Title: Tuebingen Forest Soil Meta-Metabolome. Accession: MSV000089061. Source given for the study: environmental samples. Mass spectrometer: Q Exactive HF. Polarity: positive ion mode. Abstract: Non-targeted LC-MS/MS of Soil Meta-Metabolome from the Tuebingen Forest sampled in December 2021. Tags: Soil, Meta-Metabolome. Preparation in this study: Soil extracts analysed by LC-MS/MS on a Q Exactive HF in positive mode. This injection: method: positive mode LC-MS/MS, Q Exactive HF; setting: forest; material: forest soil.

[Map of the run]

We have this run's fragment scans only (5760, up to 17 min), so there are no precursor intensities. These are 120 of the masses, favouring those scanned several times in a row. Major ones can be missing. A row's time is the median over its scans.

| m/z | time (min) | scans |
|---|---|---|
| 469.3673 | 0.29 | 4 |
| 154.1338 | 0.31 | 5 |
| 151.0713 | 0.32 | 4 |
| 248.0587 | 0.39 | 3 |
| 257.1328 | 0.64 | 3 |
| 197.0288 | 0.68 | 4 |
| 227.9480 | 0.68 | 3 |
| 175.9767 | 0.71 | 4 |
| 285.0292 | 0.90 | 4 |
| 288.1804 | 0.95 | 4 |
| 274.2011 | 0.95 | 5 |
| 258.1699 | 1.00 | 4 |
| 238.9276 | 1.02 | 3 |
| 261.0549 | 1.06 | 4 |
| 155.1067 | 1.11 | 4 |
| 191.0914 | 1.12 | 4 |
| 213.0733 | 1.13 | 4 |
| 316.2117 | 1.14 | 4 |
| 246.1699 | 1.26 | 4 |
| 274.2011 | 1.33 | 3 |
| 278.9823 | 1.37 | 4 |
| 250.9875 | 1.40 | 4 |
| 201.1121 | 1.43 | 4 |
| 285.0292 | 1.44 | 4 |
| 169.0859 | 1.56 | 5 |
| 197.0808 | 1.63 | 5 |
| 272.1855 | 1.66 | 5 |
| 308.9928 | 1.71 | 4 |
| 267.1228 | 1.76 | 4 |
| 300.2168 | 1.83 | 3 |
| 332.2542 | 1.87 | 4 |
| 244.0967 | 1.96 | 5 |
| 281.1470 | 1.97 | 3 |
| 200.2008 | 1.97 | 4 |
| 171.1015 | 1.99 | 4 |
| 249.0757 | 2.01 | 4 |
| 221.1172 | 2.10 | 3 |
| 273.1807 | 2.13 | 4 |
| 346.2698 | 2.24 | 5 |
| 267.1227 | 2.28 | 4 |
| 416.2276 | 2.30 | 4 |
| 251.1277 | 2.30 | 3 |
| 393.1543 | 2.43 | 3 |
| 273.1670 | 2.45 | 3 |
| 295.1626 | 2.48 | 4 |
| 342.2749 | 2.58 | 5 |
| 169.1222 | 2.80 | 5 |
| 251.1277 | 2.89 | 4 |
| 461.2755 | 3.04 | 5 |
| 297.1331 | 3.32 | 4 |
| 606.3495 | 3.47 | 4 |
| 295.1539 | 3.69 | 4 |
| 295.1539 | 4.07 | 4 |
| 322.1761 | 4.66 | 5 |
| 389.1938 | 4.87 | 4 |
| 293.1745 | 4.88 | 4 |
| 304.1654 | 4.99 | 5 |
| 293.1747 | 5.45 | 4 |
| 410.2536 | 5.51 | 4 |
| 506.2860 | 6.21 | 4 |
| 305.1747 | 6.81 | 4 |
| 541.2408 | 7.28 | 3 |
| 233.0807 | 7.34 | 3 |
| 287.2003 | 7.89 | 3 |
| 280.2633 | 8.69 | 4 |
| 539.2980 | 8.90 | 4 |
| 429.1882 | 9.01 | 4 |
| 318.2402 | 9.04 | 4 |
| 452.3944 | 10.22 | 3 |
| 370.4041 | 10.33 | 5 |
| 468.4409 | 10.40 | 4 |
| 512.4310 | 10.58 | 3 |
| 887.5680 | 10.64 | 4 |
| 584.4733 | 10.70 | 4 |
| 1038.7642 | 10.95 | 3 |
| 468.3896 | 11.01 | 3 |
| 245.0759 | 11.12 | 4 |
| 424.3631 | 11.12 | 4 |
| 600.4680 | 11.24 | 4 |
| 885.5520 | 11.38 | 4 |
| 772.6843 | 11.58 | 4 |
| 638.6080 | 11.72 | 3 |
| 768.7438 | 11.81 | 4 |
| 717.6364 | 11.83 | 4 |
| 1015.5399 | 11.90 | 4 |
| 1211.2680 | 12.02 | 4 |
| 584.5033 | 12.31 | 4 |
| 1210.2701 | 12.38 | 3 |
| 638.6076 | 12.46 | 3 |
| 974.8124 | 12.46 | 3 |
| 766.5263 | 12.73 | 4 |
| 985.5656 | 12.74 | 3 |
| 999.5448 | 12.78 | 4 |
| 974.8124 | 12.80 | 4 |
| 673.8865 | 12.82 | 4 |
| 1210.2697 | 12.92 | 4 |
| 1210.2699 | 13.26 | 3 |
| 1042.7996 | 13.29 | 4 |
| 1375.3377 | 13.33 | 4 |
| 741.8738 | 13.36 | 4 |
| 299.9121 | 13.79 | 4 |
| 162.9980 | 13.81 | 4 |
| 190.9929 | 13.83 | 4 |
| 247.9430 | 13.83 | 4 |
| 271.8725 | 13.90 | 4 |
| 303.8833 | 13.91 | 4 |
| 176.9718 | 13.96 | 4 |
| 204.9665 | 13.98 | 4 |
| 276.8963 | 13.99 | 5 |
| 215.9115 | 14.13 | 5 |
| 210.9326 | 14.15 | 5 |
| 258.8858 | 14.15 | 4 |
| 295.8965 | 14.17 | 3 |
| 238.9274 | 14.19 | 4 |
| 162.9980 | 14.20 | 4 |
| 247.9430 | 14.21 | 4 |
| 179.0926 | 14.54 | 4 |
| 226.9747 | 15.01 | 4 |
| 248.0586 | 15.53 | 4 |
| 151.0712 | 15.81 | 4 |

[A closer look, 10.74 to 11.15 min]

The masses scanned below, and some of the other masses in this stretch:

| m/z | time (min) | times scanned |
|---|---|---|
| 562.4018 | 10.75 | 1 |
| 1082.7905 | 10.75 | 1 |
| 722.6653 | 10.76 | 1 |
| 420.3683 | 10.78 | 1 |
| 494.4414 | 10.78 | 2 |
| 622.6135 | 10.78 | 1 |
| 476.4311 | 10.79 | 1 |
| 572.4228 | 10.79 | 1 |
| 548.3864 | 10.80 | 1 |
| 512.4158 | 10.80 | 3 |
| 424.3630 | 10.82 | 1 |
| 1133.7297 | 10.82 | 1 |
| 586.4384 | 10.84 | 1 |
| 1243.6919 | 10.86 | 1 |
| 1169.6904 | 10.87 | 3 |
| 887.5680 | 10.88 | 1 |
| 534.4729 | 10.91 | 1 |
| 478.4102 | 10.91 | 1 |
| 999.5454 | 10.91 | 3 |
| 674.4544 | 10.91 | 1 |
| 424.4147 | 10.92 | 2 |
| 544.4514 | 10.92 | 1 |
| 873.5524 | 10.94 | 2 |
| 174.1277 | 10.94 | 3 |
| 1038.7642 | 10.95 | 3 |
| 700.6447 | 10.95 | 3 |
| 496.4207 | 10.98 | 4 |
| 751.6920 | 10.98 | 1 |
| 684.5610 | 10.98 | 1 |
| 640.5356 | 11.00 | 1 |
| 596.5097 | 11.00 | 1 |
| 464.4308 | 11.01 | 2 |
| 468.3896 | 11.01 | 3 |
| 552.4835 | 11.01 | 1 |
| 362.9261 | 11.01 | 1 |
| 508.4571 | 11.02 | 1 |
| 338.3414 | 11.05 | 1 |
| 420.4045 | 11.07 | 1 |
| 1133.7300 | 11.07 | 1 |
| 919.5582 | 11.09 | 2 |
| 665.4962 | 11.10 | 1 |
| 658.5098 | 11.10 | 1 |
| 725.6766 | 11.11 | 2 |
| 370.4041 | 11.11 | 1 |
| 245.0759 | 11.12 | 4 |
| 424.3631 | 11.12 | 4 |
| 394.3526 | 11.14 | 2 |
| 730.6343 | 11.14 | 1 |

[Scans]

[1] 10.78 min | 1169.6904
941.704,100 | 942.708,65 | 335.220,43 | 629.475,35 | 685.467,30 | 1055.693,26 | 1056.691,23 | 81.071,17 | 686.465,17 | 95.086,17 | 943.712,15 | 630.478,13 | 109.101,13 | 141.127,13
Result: Tentative composition C56H97N8O18+. (p = 0.56).
Fragment ions: 81.071 C6H9+; 95.086 C7H11+; 109.101 C8H13+; 141.127 C9H17O+; 335.220 C16H27N6O2+; 686.465 C40H64NO8+

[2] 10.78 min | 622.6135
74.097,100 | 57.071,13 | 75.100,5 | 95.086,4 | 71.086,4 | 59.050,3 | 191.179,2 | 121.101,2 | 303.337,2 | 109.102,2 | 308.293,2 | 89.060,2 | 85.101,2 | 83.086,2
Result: Tentative composition C40H80NO3+. (p = 0.68).
Fragment ions: 57.071 C4H9+; 74.097 C4H12N+

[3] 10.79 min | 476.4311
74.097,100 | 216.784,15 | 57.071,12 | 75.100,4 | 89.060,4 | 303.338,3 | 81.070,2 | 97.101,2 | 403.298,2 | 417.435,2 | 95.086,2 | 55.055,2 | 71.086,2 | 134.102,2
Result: Tentative composition C27H58NO5+. This ion alone may not settle the call. (p = 0.78).
Fragment ions: 57.071 C4H9+; 74.097 C4H12N+

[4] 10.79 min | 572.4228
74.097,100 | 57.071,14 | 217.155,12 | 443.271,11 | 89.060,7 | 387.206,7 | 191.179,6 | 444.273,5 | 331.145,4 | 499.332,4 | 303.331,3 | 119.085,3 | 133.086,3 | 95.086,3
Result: Low-mass fragments fit 89.060 C4H9O2+, 74.097 C4H12N+.

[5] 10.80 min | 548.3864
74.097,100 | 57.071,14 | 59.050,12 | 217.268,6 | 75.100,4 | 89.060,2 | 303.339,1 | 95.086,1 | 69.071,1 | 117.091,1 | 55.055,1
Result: Candidate ion formulas, none certain: C32H55NO4P+ 0.12. Low-mass fragments fit 74.097 C4H12N+.

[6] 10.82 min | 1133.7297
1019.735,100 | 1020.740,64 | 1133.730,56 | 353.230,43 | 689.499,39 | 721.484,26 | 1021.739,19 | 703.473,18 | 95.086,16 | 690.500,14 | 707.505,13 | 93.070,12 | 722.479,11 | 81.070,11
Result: Low-mass fragments fit 95.086 C7H11+, 93.070 C7H9+, 81.070 C6H9+.

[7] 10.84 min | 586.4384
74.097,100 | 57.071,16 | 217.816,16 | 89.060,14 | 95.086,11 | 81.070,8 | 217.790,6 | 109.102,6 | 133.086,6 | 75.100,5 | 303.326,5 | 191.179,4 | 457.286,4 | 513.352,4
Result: Candidate ion formulas, none certain: C36H61NO3P+ 0.08. Low-mass fragments fit 109.102 C8H13+, 95.086 C7H11+, 89.060 C4H9O2+, 81.070 C6H9+, 74.097 C4H12N+, 57.071 C4H9+.

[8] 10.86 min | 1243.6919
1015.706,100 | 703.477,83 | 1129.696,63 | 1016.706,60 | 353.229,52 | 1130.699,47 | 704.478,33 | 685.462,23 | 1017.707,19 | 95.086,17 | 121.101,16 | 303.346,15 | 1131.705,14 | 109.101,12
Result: Low-mass fragments fit 109.101 C8H13+, 95.086 C7H11+.

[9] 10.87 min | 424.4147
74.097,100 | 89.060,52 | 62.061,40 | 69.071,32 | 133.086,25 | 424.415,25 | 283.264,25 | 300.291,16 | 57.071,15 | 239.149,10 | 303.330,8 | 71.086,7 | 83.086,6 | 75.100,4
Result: Tentative composition C27H54NO2+. (p = 0.53).
Fragment ions: 57.071 C4H9+; 62.061 C2H8NO+; 69.071 C5H9+; 71.086 C5H11+; 74.097 C4H12N+; 83.086 C6H11+; 283.264 C18H35O2+; 300.291 C18H38NO2+; 424.415 precursor

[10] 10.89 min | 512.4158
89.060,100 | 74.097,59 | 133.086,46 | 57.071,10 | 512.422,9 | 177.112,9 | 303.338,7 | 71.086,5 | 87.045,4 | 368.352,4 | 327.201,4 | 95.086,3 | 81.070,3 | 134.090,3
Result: Tentative composition C26H58NO8+. (p = 0.89).
Fragment ions: 57.071 C4H9+; 71.086 C5H11+; 87.045 C4H7O2+; 89.060 C4H9O2+; 177.112 C8H17O4+; 368.352 C23H46NO2+; 512.422 precursor

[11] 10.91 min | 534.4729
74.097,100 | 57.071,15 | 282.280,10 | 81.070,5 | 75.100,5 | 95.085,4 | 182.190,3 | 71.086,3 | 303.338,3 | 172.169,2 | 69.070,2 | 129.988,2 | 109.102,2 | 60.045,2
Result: Tentative composition C30H64NO6+. This ion alone may not settle the call. (p = 0.83).
Fragment ions: 57.071 C4H9+; 74.097 C4H12N+; 81.070 C6H9+; 282.280 C18H36NO+

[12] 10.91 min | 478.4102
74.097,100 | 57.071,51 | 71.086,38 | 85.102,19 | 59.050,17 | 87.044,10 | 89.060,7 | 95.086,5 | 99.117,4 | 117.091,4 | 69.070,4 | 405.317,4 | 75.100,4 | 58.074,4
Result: Tentative composition C26H56NO6+. (p = 0.62).
Fragment ions: 57.071 C4H9+; 59.050 C3H7O+; 69.070 C5H9+; 71.086 C5H11+; 85.102 C6H13+; 87.044 C4H7O2+; 95.086 C7H11+; 99.117 C7H15+; 117.091 C6H13O2+

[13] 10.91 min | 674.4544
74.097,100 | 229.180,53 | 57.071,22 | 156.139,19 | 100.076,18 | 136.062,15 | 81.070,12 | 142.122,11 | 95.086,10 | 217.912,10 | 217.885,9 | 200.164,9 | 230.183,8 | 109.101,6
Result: Candidate ion formulas, none certain: C39H65NO6P+ 0.44. Low-mass fragments fit 156.139 C9H18NO+, 136.062 C5H6N5+, 109.101 C8H13+, 100.076 C5H10NO+, 95.086 C7H11+, 81.070 C6H9+, 74.097 C4H12N+.

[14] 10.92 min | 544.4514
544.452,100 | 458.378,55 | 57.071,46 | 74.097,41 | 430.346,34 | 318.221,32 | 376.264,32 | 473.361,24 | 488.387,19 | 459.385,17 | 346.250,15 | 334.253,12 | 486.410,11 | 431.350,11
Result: Low-mass fragments fit 74.097 C4H12N+.

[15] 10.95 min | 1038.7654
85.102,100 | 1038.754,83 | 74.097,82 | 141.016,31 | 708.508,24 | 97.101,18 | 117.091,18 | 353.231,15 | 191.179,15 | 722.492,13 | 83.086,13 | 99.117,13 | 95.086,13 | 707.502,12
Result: Low-mass fragments fit 117.091 C6H13O2+, 99.117 C7H15+, 97.101 C7H13+, 95.086 C7H11+, 85.102 C6H13+, 83.086 C6H11+, 74.097 C4H12N+.

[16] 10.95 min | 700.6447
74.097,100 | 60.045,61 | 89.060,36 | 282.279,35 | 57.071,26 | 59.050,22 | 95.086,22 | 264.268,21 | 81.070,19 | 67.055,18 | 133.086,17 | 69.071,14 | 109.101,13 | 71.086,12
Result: Tentatively the lipid Cer 42:0;O5 (C42H85NO6, [M+H]+). (p = 0.58).
Fragment ions: 57.071 C4H9+; 59.050 C3H7O+; 60.045 C2H6NO+; 67.055 C5H7+; 69.071 C5H9+; 71.086 C5H11+; 74.097 C4H12N+; 81.070 C6H9+; 95.086 C7H11+; 109.101 C8H13+; 282.279 C18H36NO+

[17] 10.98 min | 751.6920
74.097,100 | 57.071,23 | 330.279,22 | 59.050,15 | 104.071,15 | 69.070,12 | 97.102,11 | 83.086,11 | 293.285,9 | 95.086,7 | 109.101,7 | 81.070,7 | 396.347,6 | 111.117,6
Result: Candidate ion formulas, none certain: C46H91N2O5+ 0.77. Under C46H91N2O5+: peaks explained: 293.285 C20H37O+, 111.117 C8H15+, 109.101 C8H13+, 104.071 C4H10NO2+, 97.102 C7H13+, 95.086 C7H11+, 83.086 C6H11+, 81.070 C6H9+, 74.097 C4H12N+, 69.070 C5H9+, 59.050 C3H7O+, 57.071 C4H9+.

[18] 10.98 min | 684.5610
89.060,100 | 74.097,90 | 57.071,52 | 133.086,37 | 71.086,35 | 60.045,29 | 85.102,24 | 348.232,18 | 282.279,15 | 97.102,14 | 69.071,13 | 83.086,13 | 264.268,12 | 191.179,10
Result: The ion is C36H78NO10+. (p = 0.99).
Fragment ions: 57.071 C4H9+; 69.071 C5H9+; 71.086 C5H11+; 83.086 C6H11+; 85.102 C6H13+; 97.102 C7H13+; 191.179 C14H23+; 282.279 C18H36NO+

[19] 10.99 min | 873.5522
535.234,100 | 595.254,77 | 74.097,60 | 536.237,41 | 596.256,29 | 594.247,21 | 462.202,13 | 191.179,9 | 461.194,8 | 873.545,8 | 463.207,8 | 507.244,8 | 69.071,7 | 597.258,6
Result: Low-mass fragments fit 74.097 C4H12N+.

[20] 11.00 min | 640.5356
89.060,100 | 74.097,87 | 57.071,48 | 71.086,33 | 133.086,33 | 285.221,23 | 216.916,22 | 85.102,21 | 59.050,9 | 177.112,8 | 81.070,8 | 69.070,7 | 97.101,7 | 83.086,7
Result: The ion is C34H74NO9+. (p = 0.98).
Fragment ions: 57.071 C4H9+; 59.050 C3H7O+; 69.070 C5H9+; 71.086 C5H11+; 81.070 C6H9+; 83.086 C6H11+; 85.102 C6H13+; 97.101 C7H13+; 285.221 C20H29O+

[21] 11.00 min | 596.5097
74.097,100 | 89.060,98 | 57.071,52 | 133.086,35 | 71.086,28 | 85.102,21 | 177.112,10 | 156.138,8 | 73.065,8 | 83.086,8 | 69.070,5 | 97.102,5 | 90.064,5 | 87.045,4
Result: Tentative composition C32H70NO8+. (p = 0.86).
Fragment ions: 57.071 C4H9+; 69.070 C5H9+; 71.086 C5H11+; 73.065 C4H9O+; 83.086 C6H11+; 85.102 C6H13+; 97.102 C7H13+; 156.138 C9H18NO+

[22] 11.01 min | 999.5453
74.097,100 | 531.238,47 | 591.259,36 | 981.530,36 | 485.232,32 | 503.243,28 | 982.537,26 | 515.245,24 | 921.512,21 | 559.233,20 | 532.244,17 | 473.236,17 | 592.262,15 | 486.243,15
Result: Low-mass fragments fit 74.097 C4H12N+.

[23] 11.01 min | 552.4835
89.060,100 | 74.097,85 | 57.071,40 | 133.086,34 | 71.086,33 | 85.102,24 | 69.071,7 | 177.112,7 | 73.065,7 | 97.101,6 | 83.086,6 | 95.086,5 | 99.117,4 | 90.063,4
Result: The ion is C30H66NO7+. (p = 0.95).
Fragment ions: 57.071 C4H9+; 69.071 C5H9+; 71.086 C5H11+; 73.065 C4H9O+; 83.086 C6H11+; 85.102 C6H13+; 95.086 C7H11+; 97.101 C7H13+; 99.117 C7H15+

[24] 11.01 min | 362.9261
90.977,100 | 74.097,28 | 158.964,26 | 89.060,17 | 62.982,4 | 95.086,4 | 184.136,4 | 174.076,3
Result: Likely salt cluster ion. (p = 0.94)

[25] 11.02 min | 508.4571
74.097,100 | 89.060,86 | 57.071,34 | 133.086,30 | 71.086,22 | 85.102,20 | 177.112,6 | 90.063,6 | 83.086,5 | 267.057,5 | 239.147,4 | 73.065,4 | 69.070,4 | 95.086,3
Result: The ion is C28H62NO6+. (p = 0.98).
Fragment ions: 57.071 C4H9+; 71.086 C5H11+; 83.086 C6H11+; 85.102 C6H13+

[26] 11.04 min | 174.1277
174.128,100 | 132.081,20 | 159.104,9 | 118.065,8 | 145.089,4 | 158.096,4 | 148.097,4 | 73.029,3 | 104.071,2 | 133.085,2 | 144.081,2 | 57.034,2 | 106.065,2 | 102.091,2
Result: [M+H]+ of C12H15N, probably 2,2,4-Trimethyl-1,2-dihydroquinoline, CC1=CC(C)(C)Nc2ccccc21. (p = 0.83).
Fragment ions: 106.065 C7H8N+ loss of C5H8; 118.065 C8H8N+ loss of C4H8; 132.081 C9H10N+ loss of C3H6; 144.081 C10H10N+ loss of C2H6; 158.096 C11H12N+ loss of CH4; 159.104 C11H13N+•; 174.128 precursor
Structure candidates for C12H15N [M+H]+, most likely first: 2,2,4-Trimethyl-1,2-dihydroquinoline, CC1=CC(C)(C)Nc2ccccc21: 0.83; other: 0.17

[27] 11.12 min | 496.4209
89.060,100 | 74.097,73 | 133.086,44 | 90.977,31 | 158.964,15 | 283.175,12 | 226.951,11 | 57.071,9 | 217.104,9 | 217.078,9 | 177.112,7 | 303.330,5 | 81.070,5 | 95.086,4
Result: The ion is C26H58NO7+. (p = 0.96).
Fragment ions: 57.071 C4H9+; 81.070 C6H9+; 95.086 C7H11+; 283.175 C12H27O7+

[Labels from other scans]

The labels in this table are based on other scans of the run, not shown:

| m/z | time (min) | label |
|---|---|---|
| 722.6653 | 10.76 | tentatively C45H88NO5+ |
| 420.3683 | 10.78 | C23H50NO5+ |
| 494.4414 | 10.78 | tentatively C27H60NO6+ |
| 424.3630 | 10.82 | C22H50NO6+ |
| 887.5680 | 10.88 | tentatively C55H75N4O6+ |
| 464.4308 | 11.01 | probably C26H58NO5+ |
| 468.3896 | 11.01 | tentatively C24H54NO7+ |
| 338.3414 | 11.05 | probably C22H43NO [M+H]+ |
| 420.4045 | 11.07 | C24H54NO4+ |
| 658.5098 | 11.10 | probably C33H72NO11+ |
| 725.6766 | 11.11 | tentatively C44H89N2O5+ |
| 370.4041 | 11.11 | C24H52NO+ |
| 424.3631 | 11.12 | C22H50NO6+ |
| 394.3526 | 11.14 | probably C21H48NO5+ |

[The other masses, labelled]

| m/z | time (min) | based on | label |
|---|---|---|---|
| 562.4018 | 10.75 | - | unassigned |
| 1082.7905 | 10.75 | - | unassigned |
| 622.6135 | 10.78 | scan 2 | tentatively C40H80NO3+ |
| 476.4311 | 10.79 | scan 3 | tentatively C27H58NO5+ |
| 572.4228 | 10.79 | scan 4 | unassigned |
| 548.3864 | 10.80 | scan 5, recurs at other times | unassigned (perhaps background, or a peak's tail) |
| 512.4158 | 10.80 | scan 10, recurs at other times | tentatively C26H58NO8+ (perhaps background, or a peak's tail) |
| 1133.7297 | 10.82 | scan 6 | unassigned |
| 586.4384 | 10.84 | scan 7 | unassigned |
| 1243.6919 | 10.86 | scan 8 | unassigned |
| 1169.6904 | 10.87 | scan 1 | tentatively C56H97N8O18+ |
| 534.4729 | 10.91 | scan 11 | tentatively C30H64NO6+ |
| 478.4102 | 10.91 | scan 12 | tentatively C26H56NO6+ |
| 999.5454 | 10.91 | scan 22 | unassigned |
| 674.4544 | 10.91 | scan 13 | unassigned |
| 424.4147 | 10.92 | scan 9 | tentatively C27H54NO2+ |
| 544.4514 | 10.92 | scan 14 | unassigned |
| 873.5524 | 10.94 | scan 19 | unassigned |
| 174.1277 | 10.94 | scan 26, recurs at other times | likely 2,2,4-Trimethyl-1,2-dihydroquinoline, C12H15N [M+H]+, usually a lab contaminant (perhaps background, or a peak's tail) |
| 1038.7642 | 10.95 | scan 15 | unassigned |
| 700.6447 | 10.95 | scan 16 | tentatively Cer 42:0;O5, C42H85NO6 [M+H]+ |
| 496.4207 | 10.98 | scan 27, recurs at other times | C26H58NO7+ (perhaps background, or a peak's tail) |
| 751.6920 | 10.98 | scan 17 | unassigned |
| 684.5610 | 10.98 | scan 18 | C36H78NO10+ |
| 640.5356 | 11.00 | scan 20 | C34H74NO9+ |
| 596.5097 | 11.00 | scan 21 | tentatively C32H70NO8+ |
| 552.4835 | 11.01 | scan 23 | C30H66NO7+ |
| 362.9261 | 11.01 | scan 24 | probably a salt cluster ion |
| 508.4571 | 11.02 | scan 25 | C28H62NO6+ |
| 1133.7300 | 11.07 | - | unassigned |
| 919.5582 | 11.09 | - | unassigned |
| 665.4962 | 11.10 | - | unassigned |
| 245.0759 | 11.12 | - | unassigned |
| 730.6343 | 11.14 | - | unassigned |